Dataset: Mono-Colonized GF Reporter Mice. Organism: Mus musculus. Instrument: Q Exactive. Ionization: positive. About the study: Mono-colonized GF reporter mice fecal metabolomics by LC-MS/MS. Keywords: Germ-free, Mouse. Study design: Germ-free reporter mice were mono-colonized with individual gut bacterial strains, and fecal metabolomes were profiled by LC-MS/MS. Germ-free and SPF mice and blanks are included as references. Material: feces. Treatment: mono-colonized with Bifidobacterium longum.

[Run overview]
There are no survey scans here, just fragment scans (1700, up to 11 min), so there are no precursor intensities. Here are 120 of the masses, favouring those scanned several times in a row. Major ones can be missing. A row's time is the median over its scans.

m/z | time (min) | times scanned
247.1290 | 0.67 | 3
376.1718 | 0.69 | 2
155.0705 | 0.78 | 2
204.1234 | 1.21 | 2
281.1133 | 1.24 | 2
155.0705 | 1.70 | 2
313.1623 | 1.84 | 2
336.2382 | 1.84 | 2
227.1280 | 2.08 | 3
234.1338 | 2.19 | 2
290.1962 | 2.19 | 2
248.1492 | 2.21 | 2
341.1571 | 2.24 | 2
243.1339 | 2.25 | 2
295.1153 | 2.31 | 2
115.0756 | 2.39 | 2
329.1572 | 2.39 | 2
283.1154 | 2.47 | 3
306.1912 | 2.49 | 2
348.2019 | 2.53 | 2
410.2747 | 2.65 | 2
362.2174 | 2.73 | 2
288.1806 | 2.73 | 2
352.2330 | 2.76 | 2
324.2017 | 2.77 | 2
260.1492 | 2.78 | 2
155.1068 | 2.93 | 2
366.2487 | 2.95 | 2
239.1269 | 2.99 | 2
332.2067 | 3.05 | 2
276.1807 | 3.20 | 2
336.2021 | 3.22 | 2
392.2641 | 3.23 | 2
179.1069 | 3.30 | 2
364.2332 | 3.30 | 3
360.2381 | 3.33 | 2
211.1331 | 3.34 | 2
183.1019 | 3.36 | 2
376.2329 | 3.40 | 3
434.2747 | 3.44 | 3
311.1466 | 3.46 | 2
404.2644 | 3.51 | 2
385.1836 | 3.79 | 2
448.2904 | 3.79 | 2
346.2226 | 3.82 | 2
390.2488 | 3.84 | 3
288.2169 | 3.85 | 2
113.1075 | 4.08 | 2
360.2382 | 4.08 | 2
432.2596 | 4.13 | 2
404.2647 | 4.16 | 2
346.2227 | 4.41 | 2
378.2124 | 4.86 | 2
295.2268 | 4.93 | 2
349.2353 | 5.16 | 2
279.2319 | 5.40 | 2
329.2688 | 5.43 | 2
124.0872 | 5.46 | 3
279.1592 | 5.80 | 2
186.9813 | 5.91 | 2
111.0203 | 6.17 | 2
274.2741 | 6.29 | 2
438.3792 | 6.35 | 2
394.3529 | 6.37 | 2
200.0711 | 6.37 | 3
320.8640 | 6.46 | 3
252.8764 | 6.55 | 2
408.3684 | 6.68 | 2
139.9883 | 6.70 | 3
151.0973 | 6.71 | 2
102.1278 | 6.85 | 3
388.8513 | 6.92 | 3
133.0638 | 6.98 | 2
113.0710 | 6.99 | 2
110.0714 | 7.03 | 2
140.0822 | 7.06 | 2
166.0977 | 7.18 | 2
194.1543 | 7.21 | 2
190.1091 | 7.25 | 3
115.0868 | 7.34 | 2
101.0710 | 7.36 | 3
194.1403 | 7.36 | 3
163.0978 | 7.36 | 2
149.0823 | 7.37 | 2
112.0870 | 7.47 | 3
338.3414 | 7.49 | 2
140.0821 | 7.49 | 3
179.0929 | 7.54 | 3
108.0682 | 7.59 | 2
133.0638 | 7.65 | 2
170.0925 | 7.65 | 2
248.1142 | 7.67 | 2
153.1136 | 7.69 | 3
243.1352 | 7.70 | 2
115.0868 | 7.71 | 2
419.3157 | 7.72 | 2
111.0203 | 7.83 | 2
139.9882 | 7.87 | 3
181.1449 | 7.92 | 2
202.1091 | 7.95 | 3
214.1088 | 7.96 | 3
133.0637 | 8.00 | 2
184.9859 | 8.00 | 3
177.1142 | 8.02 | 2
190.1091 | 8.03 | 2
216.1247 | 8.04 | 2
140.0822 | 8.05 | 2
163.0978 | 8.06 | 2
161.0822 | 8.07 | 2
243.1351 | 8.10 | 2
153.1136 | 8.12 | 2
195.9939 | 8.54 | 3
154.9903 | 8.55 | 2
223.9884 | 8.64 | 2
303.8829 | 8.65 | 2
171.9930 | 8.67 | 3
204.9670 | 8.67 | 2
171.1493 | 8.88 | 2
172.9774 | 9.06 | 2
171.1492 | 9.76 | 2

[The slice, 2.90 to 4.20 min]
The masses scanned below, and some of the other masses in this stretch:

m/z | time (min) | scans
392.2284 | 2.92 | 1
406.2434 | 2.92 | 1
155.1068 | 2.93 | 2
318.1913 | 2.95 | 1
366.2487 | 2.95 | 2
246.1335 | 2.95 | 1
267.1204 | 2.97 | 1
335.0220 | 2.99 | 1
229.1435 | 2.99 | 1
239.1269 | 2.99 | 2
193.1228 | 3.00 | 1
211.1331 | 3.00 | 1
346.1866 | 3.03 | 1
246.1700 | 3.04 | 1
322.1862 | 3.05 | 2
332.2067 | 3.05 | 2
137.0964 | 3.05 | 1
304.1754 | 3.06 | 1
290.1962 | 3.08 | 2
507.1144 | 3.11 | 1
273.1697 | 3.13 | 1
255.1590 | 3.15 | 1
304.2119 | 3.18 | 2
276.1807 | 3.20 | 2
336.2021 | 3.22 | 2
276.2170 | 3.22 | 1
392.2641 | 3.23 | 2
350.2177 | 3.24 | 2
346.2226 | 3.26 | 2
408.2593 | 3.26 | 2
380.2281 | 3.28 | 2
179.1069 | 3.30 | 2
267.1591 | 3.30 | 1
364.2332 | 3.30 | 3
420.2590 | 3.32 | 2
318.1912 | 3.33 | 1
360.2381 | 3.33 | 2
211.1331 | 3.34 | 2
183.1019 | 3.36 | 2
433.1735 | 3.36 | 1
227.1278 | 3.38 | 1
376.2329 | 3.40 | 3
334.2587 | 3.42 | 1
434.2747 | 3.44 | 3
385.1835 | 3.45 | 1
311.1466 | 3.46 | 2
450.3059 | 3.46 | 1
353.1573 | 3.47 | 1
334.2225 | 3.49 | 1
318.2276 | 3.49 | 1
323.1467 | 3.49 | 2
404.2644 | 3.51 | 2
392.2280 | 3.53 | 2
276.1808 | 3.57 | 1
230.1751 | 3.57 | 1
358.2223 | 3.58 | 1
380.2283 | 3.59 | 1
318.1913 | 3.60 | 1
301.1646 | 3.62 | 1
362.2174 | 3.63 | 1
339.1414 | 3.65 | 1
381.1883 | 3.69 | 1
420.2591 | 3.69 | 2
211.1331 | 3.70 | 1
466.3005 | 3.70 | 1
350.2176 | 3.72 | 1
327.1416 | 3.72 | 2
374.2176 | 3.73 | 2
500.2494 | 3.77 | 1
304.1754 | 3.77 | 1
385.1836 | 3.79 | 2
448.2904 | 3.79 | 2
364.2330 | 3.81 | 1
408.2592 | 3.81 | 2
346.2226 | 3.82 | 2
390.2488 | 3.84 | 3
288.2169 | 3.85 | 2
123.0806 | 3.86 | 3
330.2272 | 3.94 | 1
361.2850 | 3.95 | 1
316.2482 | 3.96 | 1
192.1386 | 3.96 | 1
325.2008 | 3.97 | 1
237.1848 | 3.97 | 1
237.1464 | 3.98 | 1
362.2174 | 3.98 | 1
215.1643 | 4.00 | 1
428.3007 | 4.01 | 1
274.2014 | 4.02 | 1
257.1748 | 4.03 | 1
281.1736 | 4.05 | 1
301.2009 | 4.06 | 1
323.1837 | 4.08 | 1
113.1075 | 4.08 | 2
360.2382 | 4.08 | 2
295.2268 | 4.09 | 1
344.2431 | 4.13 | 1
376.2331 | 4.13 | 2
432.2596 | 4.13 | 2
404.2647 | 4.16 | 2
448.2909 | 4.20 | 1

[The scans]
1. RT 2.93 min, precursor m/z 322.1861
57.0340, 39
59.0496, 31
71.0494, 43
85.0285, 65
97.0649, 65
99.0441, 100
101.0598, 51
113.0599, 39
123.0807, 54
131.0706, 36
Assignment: Ion C14H28NO7+, likely [M+NH4]+ of C14H24O7; structure open. Estimated probability 0.97.
Annotated peaks: 57.0340 C3H5O+ | 59.0496 C3H7O+ | 71.0494 C4H7O+ | 85.0285 C4H5O2+ | 97.0649 C6H9O+ | 99.0441 C5H7O2+ | 101.0598 C5H9O2+ | 113.0599 C6H9O2+ | 131.0706 C6H11O3+ loss of C8H17NO4

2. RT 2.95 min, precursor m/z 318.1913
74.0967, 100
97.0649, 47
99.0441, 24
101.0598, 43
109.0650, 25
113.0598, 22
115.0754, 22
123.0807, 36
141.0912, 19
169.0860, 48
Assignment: Composition C15H28NO6+; not identified further. Estimated probability 0.95.
Annotated peaks: 97.0649 C6H9O+ | 99.0441 C5H7O2+ | 101.0598 C5H9O2+ | 109.0650 C7H9O+ | 113.0598 C6H9O2+ | 115.0754 C6H11O2+ | 141.0912 C8H13O2+ loss of C7H15NO4 | 169.0860 C9H13O3+ loss of C6H15NO3

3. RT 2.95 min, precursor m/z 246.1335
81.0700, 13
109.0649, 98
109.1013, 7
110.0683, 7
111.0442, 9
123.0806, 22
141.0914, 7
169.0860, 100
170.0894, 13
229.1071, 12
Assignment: Ion C11H20NO5+, likely [M+NH4]+ of C11H16O5; structure open. Estimated probability 0.97.
Annotated peaks: 81.0700 C6H9+ loss of C5H11NO5 | 109.0649 C7H9O+ loss of C4H11NO4 | 109.1013 C8H13+ loss of C3H7NO5 | 111.0442 C6H7O2+ loss of C5H13NO3 | 141.0914 C8H13O2+ loss of C3H7NO3 | 169.0860 C9H13O3+ loss of C2H7NO2 | 229.1071 C11H17O5+ loss of NH3

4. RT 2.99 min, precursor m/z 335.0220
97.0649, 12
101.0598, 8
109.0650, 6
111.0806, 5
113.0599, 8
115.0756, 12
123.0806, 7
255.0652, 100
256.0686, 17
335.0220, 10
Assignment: Ion C15H11O7S+, likely [M+H]+ of C15H10O7S; structure open. Estimated probability 0.97.
Annotated peaks: 255.0652 C15H11O4+ loss of SO3 | 335.0220 C15H11O7S+ (precursor)

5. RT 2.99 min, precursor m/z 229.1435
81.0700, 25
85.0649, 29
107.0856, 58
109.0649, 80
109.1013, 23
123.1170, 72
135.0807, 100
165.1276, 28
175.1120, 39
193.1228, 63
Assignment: Composition C12H21O4+; not identified further. Estimated probability 1.00.
Annotated peaks: 81.0700 C6H9+ loss of C6H12O4 | 85.0649 C5H9O+ loss of C7H12O3 | 107.0856 C8H11+ loss of C4H10O4 | 109.0649 C7H9O+ loss of C5H12O3 | 109.1013 C8H13+ loss of C4H8O4 | 123.1170 C9H15+ loss of C3H6O4 | 135.0807 C9H11O+ | 165.1276 C11H17O+ loss of CH2O2 + H2O | 175.1120 C12H15O+ loss of 3 H2O | 193.1228 C12H17O2+ loss of 2 H2O

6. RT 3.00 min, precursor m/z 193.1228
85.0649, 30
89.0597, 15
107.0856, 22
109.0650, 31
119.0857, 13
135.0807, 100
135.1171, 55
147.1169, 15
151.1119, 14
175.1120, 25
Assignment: Composition C12H17O2+; not identified further. Estimated probability 1.00.
Annotated peaks: 85.0649 C5H9O+ loss of C7H8O | 107.0856 C8H11+ loss of C4H6O2 | 109.0650 C7H9O+ loss of C5H8O | 119.0857 C9H11+ loss of C3H6O2 | 135.0807 C9H11O+ loss of C3H6O | 135.1171 C10H15+ loss of C2H2O2 | 147.1169 C11H15+ loss of CH2O2 | 151.1119 C10H15O+ loss of C2H2O | 175.1120 C12H15O+ loss of H2O

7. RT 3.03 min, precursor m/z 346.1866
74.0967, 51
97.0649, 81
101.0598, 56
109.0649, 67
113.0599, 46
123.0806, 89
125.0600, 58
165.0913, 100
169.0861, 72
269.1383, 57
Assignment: Composition C16H28NO7+; not identified further. Estimated probability 0.99.
Annotated peaks: 97.0649 C6H9O+ | 101.0598 C5H9O2+ | 109.0649 C7H9O+ | 113.0599 C6H9O2+ | 125.0600 C7H9O2+ | 165.0913 C10H13O2+ loss of C6H15NO5 | 169.0861 C9H13O3+ loss of C7H15NO4 | 269.1383 C14H21O5+ loss of C2H7NO2

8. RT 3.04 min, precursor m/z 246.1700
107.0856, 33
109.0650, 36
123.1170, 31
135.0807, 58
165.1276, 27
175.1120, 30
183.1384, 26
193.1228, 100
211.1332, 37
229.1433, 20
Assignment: Composition C12H24NO4+; not identified further. Estimated probability 1.00.
Annotated peaks: 107.0856 C8H11+ | 109.0650 C7H9O+ | 123.1170 C9H15+ loss of C3H9NO4 | 135.0807 C9H11O+ | 165.1276 C11H17O+ | 175.1120 C12H15O+ | 183.1384 C11H19O2+ loss of CH5NO2 | 193.1228 C12H17O2+ loss of 2 H2O + NH3 | 211.1332 C12H19O3+ loss of H2O + NH3 | 229.1433 C12H21O4+ loss of NH3

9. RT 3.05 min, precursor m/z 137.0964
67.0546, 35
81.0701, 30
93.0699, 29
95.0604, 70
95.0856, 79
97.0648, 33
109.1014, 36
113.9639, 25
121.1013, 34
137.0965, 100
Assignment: Composition C9H13O+; not identified further. Estimated probability 1.00.
Annotated peaks: 67.0546 C5H7+ loss of C4H6O | 81.0701 C6H9+ loss of C3H4O | 93.0699 C7H9+ loss of C2H4O | 95.0856 C7H11+ loss of C2H2O | 97.0648 C6H9O+ loss of C3H4 | 109.1014 C8H13+ loss of CO | 137.0965 C9H13O+ (precursor)

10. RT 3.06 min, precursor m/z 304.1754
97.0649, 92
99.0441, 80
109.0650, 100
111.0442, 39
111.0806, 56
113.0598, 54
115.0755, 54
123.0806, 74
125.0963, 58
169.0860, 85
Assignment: Composition C14H26NO6+; not identified further. Estimated probability 1.00.
Annotated peaks: 97.0649 C6H9O+ | 99.0441 C5H7O2+ | 109.0650 C7H9O+ loss of C7H17NO5 | 111.0442 C6H7O2+ loss of C8H19NO4 | 111.0806 C7H11O+ loss of C7H15NO5 | 113.0598 C6H9O2+ loss of C8H17NO4 | 115.0755 C6H11O2+ loss of C8H15NO4 | 125.0963 C8H13O+ loss of C6H13NO5 | 169.0860 C9H13O3+ loss of C5H13NO3

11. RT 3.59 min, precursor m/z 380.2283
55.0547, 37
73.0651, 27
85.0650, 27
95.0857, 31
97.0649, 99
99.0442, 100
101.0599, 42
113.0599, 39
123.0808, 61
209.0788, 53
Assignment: Composition C17H34NO8+; not identified further. Another ion of the same compound would help confirm this. Estimated probability 0.94.
Annotated peaks: 55.0547 C4H7+ | 73.0651 C4H9O+ | 85.0650 C5H9O+ | 95.0857 C7H11+ | 97.0649 C6H9O+ | 99.0442 C5H7O2+ | 101.0599 C5H9O2+ | 113.0599 C6H9O2+

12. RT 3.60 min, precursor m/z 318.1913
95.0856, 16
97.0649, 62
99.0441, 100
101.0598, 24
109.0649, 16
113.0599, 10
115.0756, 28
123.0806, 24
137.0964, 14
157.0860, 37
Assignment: Composition C15H28NO6+; not identified further. Estimated probability 0.98.
Annotated peaks: 95.0856 C7H11+ | 97.0649 C6H9O+ | 99.0441 C5H7O2+ | 101.0598 C5H9O2+ | 109.0649 C7H9O+ | 113.0599 C6H9O2+ | 115.0756 C6H11O2+ | 137.0964 C9H13O+ loss of C6H15NO5 | 157.0860 C8H13O3+ loss of C7H15NO3

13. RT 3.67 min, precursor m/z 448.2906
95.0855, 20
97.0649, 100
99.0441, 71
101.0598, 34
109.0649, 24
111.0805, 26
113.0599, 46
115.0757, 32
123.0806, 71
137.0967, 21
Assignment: Composition C22H42NO8+; not identified further. Estimated probability 0.97.
Annotated peaks: 95.0855 C7H11+ | 97.0649 C6H9O+ | 99.0441 C5H7O2+ | 101.0598 C5H9O2+ | 109.0649 C7H9O+ | 111.0805 C7H11O+ | 113.0599 C6H9O2+ | 115.0757 C6H11O2+ | 137.0967 C9H13O+

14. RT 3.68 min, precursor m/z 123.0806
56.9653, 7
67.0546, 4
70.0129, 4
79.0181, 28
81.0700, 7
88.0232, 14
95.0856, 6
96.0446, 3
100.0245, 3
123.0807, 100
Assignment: Ion C8H11O+, likely [M+H]+ of C8H10O; structure open. Estimated probability 0.97.
Annotated peaks: 67.0546 C5H7+ loss of C3H4O | 79.0181 C5H3O+ loss of C3H8 | 81.0700 C6H9+ loss of C2H2O | 95.0856 C7H11+ loss of CO

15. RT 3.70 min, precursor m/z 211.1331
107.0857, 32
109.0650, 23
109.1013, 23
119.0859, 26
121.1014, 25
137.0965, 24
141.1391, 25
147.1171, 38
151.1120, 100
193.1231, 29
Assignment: Composition C12H19O3+; not identified further. Estimated probability 1.00.
Annotated peaks: 107.0857 C8H11+ loss of C4H8O3 | 109.0650 C7H9O+ loss of C5H10O2 | 109.1013 C8H13+ loss of C4H6O3 | 119.0859 C9H11+ loss of C3H8O3 | 121.1014 C9H13+ loss of C3H6O3 | 137.0965 C9H13O+ loss of C3H6O2 | 147.1171 C11H15+ loss of CH2O2 + H2O | 151.1120 C10H15O+ loss of C2H4O2 | 193.1231 C12H17O2+ loss of H2O

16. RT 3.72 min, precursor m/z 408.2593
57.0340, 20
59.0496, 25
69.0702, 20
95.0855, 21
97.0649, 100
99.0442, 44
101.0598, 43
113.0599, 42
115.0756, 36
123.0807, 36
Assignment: Ion C19H38NO8+, likely [M+NH4]+ of C19H34O8; structure open. Estimated probability 0.96.
Annotated peaks: 57.0340 C3H5O+ | 59.0496 C3H7O+ | 69.0702 C5H9+ | 95.0855 C7H11+ | 97.0649 C6H9O+ | 99.0442 C5H7O2+ | 101.0598 C5H9O2+ | 113.0599 C6H9O2+ | 115.0756 C6H11O2+

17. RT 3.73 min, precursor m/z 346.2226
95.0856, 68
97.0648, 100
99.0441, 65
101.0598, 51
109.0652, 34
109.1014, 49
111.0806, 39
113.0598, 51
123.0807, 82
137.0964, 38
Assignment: Composition C17H32NO6+; not identified further. Estimated probability 0.96.
Annotated peaks: 95.0856 C7H11+ | 97.0648 C6H9O+ | 99.0441 C5H7O2+ | 101.0598 C5H9O2+ | 109.0652 C7H9O+ | 109.1014 C8H13+ | 111.0806 C7H11O+ | 113.0598 C6H9O2+ | 137.0964 C9H13O+

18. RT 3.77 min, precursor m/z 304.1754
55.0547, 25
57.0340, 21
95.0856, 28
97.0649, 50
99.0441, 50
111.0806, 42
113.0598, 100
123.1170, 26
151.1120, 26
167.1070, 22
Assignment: Ion C14H26NO6+, likely [M+NH4]+ of C14H22O6; structure open. Estimated probability 0.92.
Annotated peaks: 55.0547 C4H7+ | 57.0340 C3H5O+ | 95.0856 C7H11+ | 97.0649 C6H9O+ | 99.0441 C5H7O2+ | 111.0806 C7H11O+ loss of C7H15NO5 | 113.0598 C6H9O2+ loss of C8H17NO4 | 123.1170 C9H15+ loss of C5H11NO6 | 151.1120 C10H15O+ loss of C4H11NO5 | 167.1070 C10H15O2+ loss of C4H11NO4

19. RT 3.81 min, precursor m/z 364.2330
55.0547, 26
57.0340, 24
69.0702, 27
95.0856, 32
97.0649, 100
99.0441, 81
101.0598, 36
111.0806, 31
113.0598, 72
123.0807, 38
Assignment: Ion C17H34NO7+, likely [M+NH4]+ of C17H30O7; structure open. Estimated probability 0.97.
Annotated peaks: 55.0547 C4H7+ | 57.0340 C3H5O+ | 69.0702 C5H9+ | 95.0856 C7H11+ | 97.0649 C6H9O+ | 99.0441 C5H7O2+ | 101.0598 C5H9O2+ | 111.0806 C7H11O+ | 113.0598 C6H9O2+

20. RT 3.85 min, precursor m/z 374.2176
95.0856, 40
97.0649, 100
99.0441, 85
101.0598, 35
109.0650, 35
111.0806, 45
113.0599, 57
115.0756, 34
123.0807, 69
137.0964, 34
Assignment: Composition C18H32NO7+; not identified further. Estimated probability 0.93.
Annotated peaks: 95.0856 C7H11+ | 97.0649 C6H9O+ | 99.0441 C5H7O2+ | 101.0598 C5H9O2+ | 109.0650 C7H9O+ | 111.0806 C7H11O+ | 113.0599 C6H9O2+ | 115.0756 C6H11O2+ | 137.0964 C9H13O+

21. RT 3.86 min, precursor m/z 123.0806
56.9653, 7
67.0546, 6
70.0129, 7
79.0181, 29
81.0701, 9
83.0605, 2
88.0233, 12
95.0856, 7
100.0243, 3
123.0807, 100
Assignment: Ion C8H11O+, likely [M+H]+ of C8H10O; structure open. Estimated probability 0.98.
Annotated peaks: 67.0546 C5H7+ loss of C3H4O | 79.0181 C5H3O+ loss of C3H8 | 81.0701 C6H9+ loss of C2H2O | 95.0856 C7H11+ loss of CO

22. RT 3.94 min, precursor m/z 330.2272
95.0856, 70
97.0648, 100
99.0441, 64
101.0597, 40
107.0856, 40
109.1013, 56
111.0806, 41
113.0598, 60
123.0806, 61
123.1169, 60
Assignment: Ion C17H32NO5+, likely [M+NH4]+ of C17H28O5; structure open. Estimated probability 0.97.
Annotated peaks: 95.0856 C7H11+ | 97.0648 C6H9O+ | 99.0441 C5H7O2+ | 101.0597 C5H9O2+ | 107.0856 C8H11+ | 109.1013 C8H13+ | 111.0806 C7H11O+ | 113.0598 C6H9O2+ | 123.1169 C9H15+

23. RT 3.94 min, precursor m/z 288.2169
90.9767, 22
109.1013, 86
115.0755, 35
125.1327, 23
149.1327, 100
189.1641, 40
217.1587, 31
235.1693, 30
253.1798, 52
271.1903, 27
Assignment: Composition C15H30NO4+; not identified further. Estimated probability 1.00.
Annotated peaks: 109.1013 C8H13+ loss of C7H17NO4 | 115.0755 C6H11O2+ loss of C9H19NO2 | 125.1327 C9H17+ loss of C6H13NO4 | 149.1327 C11H17+ | 189.1641 C14H21+ | 217.1587 C15H21O+ | 235.1693 C15H23O2+ loss of 2 H2O + NH3 | 253.1798 C15H25O3+ loss of H2O + NH3 | 271.1903 C15H27O4+ loss of NH3

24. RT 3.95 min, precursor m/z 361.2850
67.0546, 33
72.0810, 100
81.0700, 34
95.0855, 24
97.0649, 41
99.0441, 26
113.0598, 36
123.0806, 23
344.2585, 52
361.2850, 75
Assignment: Ion C22H37N2O2+, likely [M+H]+ of C22H36N2O2; structure open. Estimated probability 0.86.
Annotated peaks: 67.0546 C5H7+ | 72.0810 C4H10N+ | 81.0700 C6H9+ | 95.0855 C7H11+ | 97.0649 C6H9O+ | 99.0441 C5H7O2+ | 113.0598 C6H9O2+ | 344.2585 C22H34NO2+ loss of NH3 | 361.2850 C22H37N2O2+ (precursor)

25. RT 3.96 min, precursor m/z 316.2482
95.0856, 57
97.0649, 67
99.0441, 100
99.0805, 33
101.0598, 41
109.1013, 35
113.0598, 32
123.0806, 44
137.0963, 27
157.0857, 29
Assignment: Tentative composition C17H34NO4+. Estimated probability 0.80.
Annotated peaks: 95.0856 C7H11+ | 97.0649 C6H9O+ | 99.0441 C5H7O2+ | 99.0805 C6H11O+ | 101.0598 C5H9O2+ | 109.1013 C8H13+ | 113.0598 C6H9O2+ | 137.0963 C9H13O+ | 157.0857 C8H13O3+ loss of C9H21NO

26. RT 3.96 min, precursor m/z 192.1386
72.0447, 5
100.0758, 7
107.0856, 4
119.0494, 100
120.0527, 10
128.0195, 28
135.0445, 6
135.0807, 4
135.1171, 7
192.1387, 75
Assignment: Composition C12H18NO+; not identified further. Estimated probability 1.00. Likely class: Benzene and substituted derivatives.
Annotated peaks: 72.0447 C3H6NO+ loss of C9H12 | 100.0758 C5H10NO+ loss of C7H8 | 119.0494 C8H7O+ loss of C4H11N | 135.1171 C10H15+ loss of C2H3NO | 192.1387 C12H18NO+ (precursor)

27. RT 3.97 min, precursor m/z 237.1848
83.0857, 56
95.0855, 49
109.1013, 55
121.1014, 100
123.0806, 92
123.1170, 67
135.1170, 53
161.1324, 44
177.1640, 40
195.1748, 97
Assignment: Composition C15H25O2+; not identified further. Estimated probability 1.00.
Annotated peaks: 83.0857 C6H11+ loss of C9H14O2 | 95.0855 C7H11+ loss of C8H14O2 | 109.1013 C8H13+ loss of C7H12O2 | 121.1014 C9H13+ loss of C6H12O2 | 123.1170 C9H15+ loss of C6H10O2 | 135.1170 C10H15+ loss of C5H10O2 | 161.1324 C12H17+ loss of C3H8O2 | 177.1640 C13H21+ loss of C2H4O2 | 195.1748 C13H23O+ loss of C2H2O

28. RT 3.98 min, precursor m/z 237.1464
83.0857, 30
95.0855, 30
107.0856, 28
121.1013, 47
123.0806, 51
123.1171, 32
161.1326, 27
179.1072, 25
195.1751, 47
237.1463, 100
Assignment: Ion C12H22NaO3+, likely [M+Na]+ of C12H22O3; structure open. Another ion of the same compound would help confirm this. Estimated probability 0.91.
Annotated peaks: 83.0857 C6H11+ loss of C6H11NaO3 | 95.0855 C7H11+ loss of C5H11NaO3 | 107.0856 C8H11+ | 121.1013 C9H13+ | 123.1171 C9H15+ loss of C3H7NaO3 | 161.1326 C12H17+ | 237.1463 C12H22NaO3+ (precursor)

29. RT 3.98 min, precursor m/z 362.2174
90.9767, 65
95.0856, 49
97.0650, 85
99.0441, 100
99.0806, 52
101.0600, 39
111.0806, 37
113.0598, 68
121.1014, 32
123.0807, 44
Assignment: Ion C17H32NO7+, likely [M+NH4]+ of C17H28O7; structure open. Estimated probability 0.90.
Annotated peaks: 95.0856 C7H11+ | 97.0650 C6H9O+ | 99.0441 C5H7O2+ | 99.0806 C6H11O+ | 101.0600 C5H9O2+ | 111.0806 C7H11O+ | 113.0598 C6H9O2+ | 121.1014 C9H13+

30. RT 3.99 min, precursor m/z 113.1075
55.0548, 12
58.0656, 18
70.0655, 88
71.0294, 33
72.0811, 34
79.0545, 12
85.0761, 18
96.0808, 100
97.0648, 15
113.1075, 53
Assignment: Composition C6H13N2+; not identified further. Estimated probability 1.00.
Annotated peaks: 55.0548 C4H7+ loss of C2H6N2 | 58.0656 C3H8N+ loss of C3H5N | 70.0655 C4H8N+ loss of C2H5N | 72.0811 C4H10N+ loss of C2H3N | 85.0761 C4H9N2+ loss of C2H4 | 96.0808 C6H10N+ loss of NH3 | 113.1075 C6H13N2+ (precursor)

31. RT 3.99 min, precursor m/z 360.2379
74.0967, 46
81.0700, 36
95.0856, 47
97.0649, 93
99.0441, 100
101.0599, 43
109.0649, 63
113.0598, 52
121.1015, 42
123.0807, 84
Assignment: Composition C18H34NO6+; not identified further. Estimated probability 0.94.
Annotated peaks: 81.0700 C6H9+ | 95.0856 C7H11+ | 97.0649 C6H9O+ | 99.0441 C5H7O2+ | 101.0599 C5H9O2+ | 109.0649 C7H9O+ | 113.0598 C6H9O2+ | 121.1015 C9H13+

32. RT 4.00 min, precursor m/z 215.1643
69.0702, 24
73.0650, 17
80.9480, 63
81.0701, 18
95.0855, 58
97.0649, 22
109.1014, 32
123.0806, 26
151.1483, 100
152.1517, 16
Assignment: Elutes with scan 28, and the two masses fit one molecule, C12H22O3, as [M+Na]+ there and [M+H]+ here. That would make the ion C12H23O3+.
Annotated peaks: 69.0702 C5H9+ loss of C7H14O3 | 73.0650 C4H9O+ loss of C8H14O2 | 81.0701 C6H9+ loss of C6H14O3 | 95.0855 C7H11+ loss of C5H12O3 | 97.0649 C6H9O+ loss of C6H14O2 | 109.1014 C8H13+ loss of C4H10O3 | 151.1483 C11H19+ loss of CH2O2 + H2O

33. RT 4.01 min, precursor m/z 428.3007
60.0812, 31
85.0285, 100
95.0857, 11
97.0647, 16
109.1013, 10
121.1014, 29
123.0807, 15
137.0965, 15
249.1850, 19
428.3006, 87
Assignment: Level 3: CAR 16:2;O2 | C23H41NO6 | [M+H]+.
Annotated peaks: 60.0812 C3H10N+ | 85.0285 C4H5O2+ | 95.0857 C7H11+ | 97.0647 C6H9O+ | 109.1013 C8H13+ | 121.1014 C9H13+ | 137.0965 C9H13O+ | 249.1850 C16H25O2+ loss of C7H17NO4 | 428.3006 C23H42NO6+ (precursor)

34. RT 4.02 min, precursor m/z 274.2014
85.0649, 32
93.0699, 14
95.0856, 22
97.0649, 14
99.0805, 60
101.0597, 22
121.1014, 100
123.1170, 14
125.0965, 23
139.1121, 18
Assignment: Composition C14H28NO4+; not identified further. Estimated probability 0.98.
Annotated peaks: 85.0649 C5H9O+ loss of C9H19NO3 | 93.0699 C7H9+ | 95.0856 C7H11+ loss of C7H17NO4 | 97.0649 C6H9O+ loss of C8H19NO3 | 99.0805 C6H11O+ loss of C8H17NO3 | 101.0597 C5H9O2+ loss of C9H19NO2 | 121.1014 C9H13+ | 123.1170 C9H15+ loss of C5H13NO4 | 125.0965 C8H13O+ loss of C6H15NO3 | 139.1121 C9H15O+ loss of C5H13NO3

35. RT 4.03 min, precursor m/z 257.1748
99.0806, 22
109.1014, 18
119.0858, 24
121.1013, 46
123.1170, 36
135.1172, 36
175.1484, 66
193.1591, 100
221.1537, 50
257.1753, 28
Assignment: Ion C14H25O4+, likely [M+H]+ of C14H24O4; structure open. Estimated probability 0.92.
Annotated peaks: 99.0806 C6H11O+ loss of C8H14O3 | 109.1014 C8H13+ loss of C6H12O4 | 119.0858 C9H11+ | 121.1013 C9H13+ loss of C5H12O4 | 123.1170 C9H15+ loss of C5H10O4 | 135.1172 C10H15+ loss of C4H10O4 | 175.1484 C13H19+ | 193.1591 C13H21O+ loss of CH2O2 + H2O | 221.1537 C14H21O2+ loss of 2 H2O | 257.1753 C14H25O4+ (precursor)

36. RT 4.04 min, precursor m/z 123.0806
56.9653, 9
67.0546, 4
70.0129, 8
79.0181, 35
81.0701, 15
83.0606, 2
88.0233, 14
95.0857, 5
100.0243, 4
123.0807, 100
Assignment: Ion C8H11O+, likely [M+H]+ of C8H10O; structure open. Estimated probability 0.98.
Annotated peaks: 67.0546 C5H7+ loss of C3H4O | 79.0181 C5H3O+ loss of C3H8 | 81.0701 C6H9+ loss of C2H2O | 95.0857 C7H11+ loss of CO

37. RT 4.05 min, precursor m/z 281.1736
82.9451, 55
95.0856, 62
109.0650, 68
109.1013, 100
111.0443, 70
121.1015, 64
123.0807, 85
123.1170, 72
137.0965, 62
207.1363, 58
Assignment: C16H25O4+ fits the precursor's mass; [M+H]+ of C16H24O4. Structure not assigned.
Annotated peaks: 95.0856 C7H11+ loss of C9H14O4 | 109.0650 C7H9O+ loss of C9H16O3 | 109.1013 C8H13+ loss of C8H12O4 | 111.0443 C6H7O2+ loss of C10H18O2 | 121.1015 C9H13+ loss of C7H12O4 | 123.1170 C9H15+ loss of C7H10O4 | 137.0965 C9H13O+ loss of C7H12O3

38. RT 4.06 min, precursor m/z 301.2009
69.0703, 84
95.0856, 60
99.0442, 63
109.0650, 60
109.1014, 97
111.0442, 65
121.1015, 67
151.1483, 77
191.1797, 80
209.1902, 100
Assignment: Ion C16H29O5+, likely [M+H]+ of C16H28O5; structure open. Estimated probability 0.86.
Annotated peaks: 69.0703 C5H9+ | 95.0856 C7H11+ | 99.0442 C5H7O2+ | 109.0650 C7H9O+ loss of C9H20O4 | 109.1014 C8H13+ loss of C8H16O5 | 111.0442 C6H7O2+ loss of C10H22O3 | 121.1015 C9H13+ loss of C7H16O5 | 151.1483 C11H19+ loss of C5H10O5 | 191.1797 C14H23+ loss of C2H6O5 | 209.1902 C14H25O+ loss of C2H4O4

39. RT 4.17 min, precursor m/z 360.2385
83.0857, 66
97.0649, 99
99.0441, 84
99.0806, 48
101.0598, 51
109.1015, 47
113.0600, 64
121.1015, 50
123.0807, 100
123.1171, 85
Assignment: Composition C18H34NO6+; not identified further. Estimated probability 0.93.
Annotated peaks: 83.0857 C6H11+ | 97.0649 C6H9O+ | 99.0441 C5H7O2+ | 99.0806 C6H11O+ | 101.0598 C5H9O2+ | 109.1015 C8H13+ | 113.0600 C6H9O2+ | 121.1015 C9H13+ | 123.1171 C9H15+

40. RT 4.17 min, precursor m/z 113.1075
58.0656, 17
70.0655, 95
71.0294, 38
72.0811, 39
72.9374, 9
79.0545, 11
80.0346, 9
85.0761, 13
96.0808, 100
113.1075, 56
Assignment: Composition C6H13N2+; not identified further. Estimated probability 1.00.
Annotated peaks: 58.0656 C3H8N+ loss of C3H5N | 70.0655 C4H8N+ loss of C2H5N | 72.0811 C4H10N+ loss of C2H3N | 85.0761 C4H9N2+ loss of C2H4 | 96.0808 C6H10N+ loss of NH3 | 113.1075 C6H13N2+ (precursor)

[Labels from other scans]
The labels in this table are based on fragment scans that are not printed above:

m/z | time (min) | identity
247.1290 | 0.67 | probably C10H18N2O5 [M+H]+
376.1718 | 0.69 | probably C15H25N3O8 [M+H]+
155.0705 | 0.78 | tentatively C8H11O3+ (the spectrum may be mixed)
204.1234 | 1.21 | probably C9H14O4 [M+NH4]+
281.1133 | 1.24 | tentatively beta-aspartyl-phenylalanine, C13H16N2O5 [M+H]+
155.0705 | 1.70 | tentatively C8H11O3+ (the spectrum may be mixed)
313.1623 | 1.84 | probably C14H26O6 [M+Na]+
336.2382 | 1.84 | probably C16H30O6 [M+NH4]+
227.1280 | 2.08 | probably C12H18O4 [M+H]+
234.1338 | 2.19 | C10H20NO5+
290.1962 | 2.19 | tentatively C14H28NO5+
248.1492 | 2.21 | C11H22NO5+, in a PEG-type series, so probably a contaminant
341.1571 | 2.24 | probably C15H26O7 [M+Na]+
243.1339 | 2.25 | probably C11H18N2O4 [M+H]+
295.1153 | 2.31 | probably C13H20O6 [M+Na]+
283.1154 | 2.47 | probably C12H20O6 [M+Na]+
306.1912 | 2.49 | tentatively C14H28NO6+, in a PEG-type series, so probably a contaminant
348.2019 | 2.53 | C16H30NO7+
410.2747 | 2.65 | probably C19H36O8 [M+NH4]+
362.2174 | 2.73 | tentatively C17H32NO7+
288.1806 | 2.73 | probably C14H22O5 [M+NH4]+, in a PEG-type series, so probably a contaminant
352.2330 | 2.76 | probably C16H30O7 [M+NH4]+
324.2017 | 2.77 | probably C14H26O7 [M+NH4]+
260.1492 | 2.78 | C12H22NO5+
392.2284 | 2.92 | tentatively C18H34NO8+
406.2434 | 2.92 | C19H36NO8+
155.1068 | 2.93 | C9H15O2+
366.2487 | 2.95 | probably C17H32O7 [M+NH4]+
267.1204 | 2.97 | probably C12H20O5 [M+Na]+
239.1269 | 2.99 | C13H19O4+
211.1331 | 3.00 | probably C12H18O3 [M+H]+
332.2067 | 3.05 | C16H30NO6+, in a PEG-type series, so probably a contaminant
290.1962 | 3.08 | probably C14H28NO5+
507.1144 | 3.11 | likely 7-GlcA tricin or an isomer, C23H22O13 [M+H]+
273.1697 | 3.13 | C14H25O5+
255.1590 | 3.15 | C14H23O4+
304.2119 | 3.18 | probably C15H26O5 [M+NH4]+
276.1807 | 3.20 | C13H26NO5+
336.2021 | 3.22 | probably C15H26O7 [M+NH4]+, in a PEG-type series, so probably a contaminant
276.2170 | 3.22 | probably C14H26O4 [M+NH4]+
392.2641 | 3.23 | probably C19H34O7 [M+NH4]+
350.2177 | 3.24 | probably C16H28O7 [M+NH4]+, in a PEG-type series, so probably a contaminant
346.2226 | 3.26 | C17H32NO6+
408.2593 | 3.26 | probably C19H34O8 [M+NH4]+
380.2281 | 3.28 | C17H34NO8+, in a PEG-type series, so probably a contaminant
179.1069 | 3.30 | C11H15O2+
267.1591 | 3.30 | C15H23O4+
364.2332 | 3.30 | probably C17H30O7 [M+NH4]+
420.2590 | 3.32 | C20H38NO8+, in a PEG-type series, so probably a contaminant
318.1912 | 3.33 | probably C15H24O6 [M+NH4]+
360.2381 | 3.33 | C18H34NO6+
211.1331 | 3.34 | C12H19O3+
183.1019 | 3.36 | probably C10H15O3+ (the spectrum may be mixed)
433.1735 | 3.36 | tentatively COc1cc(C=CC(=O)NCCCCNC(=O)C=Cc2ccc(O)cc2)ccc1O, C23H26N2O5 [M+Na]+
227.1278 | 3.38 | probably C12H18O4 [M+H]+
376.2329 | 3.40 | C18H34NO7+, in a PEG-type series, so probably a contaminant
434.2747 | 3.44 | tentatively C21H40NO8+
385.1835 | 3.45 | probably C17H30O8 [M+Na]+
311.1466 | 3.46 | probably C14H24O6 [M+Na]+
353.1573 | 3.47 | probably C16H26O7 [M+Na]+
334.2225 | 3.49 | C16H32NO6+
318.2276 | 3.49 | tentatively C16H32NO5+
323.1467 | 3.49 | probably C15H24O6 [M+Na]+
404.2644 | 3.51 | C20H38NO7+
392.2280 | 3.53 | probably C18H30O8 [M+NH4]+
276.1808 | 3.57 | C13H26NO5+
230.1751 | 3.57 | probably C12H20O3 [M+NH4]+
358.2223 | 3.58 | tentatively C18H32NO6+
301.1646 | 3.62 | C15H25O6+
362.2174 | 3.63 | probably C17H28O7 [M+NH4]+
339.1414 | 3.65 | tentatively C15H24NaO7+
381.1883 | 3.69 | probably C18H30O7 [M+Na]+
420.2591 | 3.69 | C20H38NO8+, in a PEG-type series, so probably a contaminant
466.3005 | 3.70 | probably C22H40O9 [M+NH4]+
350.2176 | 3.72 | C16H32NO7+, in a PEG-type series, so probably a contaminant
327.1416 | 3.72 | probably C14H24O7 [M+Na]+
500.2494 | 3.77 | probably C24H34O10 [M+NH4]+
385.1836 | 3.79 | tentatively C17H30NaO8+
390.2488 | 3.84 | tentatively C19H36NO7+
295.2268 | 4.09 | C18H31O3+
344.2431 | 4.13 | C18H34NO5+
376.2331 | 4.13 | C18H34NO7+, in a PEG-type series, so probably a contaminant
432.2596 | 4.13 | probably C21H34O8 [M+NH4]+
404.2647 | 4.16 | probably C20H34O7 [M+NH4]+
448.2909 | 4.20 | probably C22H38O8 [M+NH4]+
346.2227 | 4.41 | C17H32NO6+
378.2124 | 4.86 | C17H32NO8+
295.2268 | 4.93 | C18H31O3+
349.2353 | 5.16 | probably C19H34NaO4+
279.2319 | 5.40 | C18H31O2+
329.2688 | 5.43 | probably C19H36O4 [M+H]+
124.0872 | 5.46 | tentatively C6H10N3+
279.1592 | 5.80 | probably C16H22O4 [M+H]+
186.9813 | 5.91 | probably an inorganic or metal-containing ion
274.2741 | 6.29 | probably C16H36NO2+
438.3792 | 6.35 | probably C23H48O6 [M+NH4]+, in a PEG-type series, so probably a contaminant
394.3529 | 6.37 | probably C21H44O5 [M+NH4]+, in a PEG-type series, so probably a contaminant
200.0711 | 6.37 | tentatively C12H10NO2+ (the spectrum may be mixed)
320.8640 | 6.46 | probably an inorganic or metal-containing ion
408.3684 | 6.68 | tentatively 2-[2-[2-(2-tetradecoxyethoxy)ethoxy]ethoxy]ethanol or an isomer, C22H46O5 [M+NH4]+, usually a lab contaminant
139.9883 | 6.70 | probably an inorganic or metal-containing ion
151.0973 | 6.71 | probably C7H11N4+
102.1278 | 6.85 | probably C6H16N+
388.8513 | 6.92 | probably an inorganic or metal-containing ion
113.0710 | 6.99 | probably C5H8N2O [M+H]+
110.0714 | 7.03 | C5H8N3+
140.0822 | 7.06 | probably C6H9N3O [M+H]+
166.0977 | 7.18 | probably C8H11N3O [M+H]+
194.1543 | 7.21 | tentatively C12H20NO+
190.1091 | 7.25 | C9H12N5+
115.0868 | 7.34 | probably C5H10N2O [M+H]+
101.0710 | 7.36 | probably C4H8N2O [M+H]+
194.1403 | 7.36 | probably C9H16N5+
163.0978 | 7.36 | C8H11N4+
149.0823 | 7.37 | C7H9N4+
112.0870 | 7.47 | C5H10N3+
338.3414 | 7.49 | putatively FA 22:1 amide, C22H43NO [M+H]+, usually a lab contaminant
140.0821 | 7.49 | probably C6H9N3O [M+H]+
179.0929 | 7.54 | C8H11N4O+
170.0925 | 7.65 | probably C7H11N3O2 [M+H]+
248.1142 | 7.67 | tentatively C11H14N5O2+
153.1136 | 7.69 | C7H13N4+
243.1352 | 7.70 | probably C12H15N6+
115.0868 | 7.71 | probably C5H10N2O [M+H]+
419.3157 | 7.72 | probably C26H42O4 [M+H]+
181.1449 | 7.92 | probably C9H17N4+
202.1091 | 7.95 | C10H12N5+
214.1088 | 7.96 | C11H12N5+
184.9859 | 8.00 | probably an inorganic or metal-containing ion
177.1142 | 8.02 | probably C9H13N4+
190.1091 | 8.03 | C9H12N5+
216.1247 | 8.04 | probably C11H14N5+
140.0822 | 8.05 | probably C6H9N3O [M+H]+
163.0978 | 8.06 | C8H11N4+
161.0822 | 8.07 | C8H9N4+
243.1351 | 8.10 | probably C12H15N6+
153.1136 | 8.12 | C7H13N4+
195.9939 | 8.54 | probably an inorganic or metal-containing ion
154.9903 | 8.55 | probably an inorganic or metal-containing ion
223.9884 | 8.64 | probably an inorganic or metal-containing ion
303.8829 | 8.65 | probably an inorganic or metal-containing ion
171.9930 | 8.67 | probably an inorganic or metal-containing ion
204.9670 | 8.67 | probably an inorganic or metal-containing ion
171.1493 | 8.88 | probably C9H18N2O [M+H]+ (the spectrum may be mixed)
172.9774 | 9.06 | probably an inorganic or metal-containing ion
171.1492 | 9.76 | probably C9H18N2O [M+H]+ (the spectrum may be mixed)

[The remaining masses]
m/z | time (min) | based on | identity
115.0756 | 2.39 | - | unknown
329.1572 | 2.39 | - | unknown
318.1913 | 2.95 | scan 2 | C15H28NO6+
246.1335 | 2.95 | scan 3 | probably C11H16O5 [M+NH4]+
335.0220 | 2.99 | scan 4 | probably C15H10O7S [M+H]+
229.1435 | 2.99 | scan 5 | C12H21O4+
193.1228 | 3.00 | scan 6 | C12H17O2+
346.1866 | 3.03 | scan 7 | C16H28NO7+
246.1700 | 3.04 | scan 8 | C12H24NO4+
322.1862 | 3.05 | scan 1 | probably C14H24O7 [M+NH4]+
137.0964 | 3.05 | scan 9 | C9H13O+
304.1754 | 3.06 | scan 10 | C14H26NO6+
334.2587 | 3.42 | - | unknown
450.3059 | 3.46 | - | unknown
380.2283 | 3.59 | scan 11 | probably C17H34NO8+
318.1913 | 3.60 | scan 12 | C15H28NO6+
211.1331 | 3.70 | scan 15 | C12H19O3+
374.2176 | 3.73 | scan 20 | C18H32NO7+
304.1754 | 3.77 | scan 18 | probably C14H22O6 [M+NH4]+
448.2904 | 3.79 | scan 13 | C22H42NO8+
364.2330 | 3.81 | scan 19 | probably C17H30O7 [M+NH4]+
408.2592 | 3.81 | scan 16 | probably C19H34O8 [M+NH4]+
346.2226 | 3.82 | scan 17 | C17H32NO6+
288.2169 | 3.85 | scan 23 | C15H30NO4+
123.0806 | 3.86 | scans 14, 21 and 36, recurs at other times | probably C8H10O [M+H]+ (perhaps background, or a peak's tail)
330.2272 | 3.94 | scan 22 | probably C17H28O5 [M+NH4]+
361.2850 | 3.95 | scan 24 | probably C22H36N2O2 [M+H]+
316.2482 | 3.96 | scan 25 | tentatively C17H34NO4+
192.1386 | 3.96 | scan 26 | C12H18NO+
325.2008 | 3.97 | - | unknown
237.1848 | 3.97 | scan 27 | C15H25O2+
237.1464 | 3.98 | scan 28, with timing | probably [M+Na]+ of the molecule that gives 215.1643 (C12H22O3)
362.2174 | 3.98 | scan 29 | probably C17H28O7 [M+NH4]+
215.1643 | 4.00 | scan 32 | probably C12H22O3 [M+H]+
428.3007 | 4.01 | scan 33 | CAR 16:2;O2, C23H41NO6 [M+H]+
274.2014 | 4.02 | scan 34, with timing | probably [M+NH4]+ of the molecule that gives 257.1748 (C14H24O4)
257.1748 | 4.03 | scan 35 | probably C14H24O4 [M+H]+
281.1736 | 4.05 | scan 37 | probably C16H24O4 [M+H]+
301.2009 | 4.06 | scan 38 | probably C16H28O5 [M+H]+
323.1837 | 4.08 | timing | probably [M+Na]+ of the molecule that gives 301.2009 (C16H28O5)
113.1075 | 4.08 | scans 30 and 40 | C6H13N2+
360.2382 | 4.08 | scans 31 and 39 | C18H34NO6+
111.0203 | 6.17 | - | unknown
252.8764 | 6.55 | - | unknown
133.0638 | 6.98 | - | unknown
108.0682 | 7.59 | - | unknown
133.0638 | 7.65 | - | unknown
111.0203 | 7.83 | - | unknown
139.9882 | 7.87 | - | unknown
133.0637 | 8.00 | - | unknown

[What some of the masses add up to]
- At 4.00 min, 2 masses probably come from one molecule, C12H22O3: 215.1643 [M+H]+ and 237.1464 [M+Na]+.
- At 4.03 min, 2 masses probably come from one molecule, C14H24O4: 257.1748 [M+H]+ and 274.2014 [M+NH4]+.
- At 4.06 min, 2 masses probably come from one molecule, C16H28O5: 301.2009 [M+H]+ and 323.1837 [M+Na]+.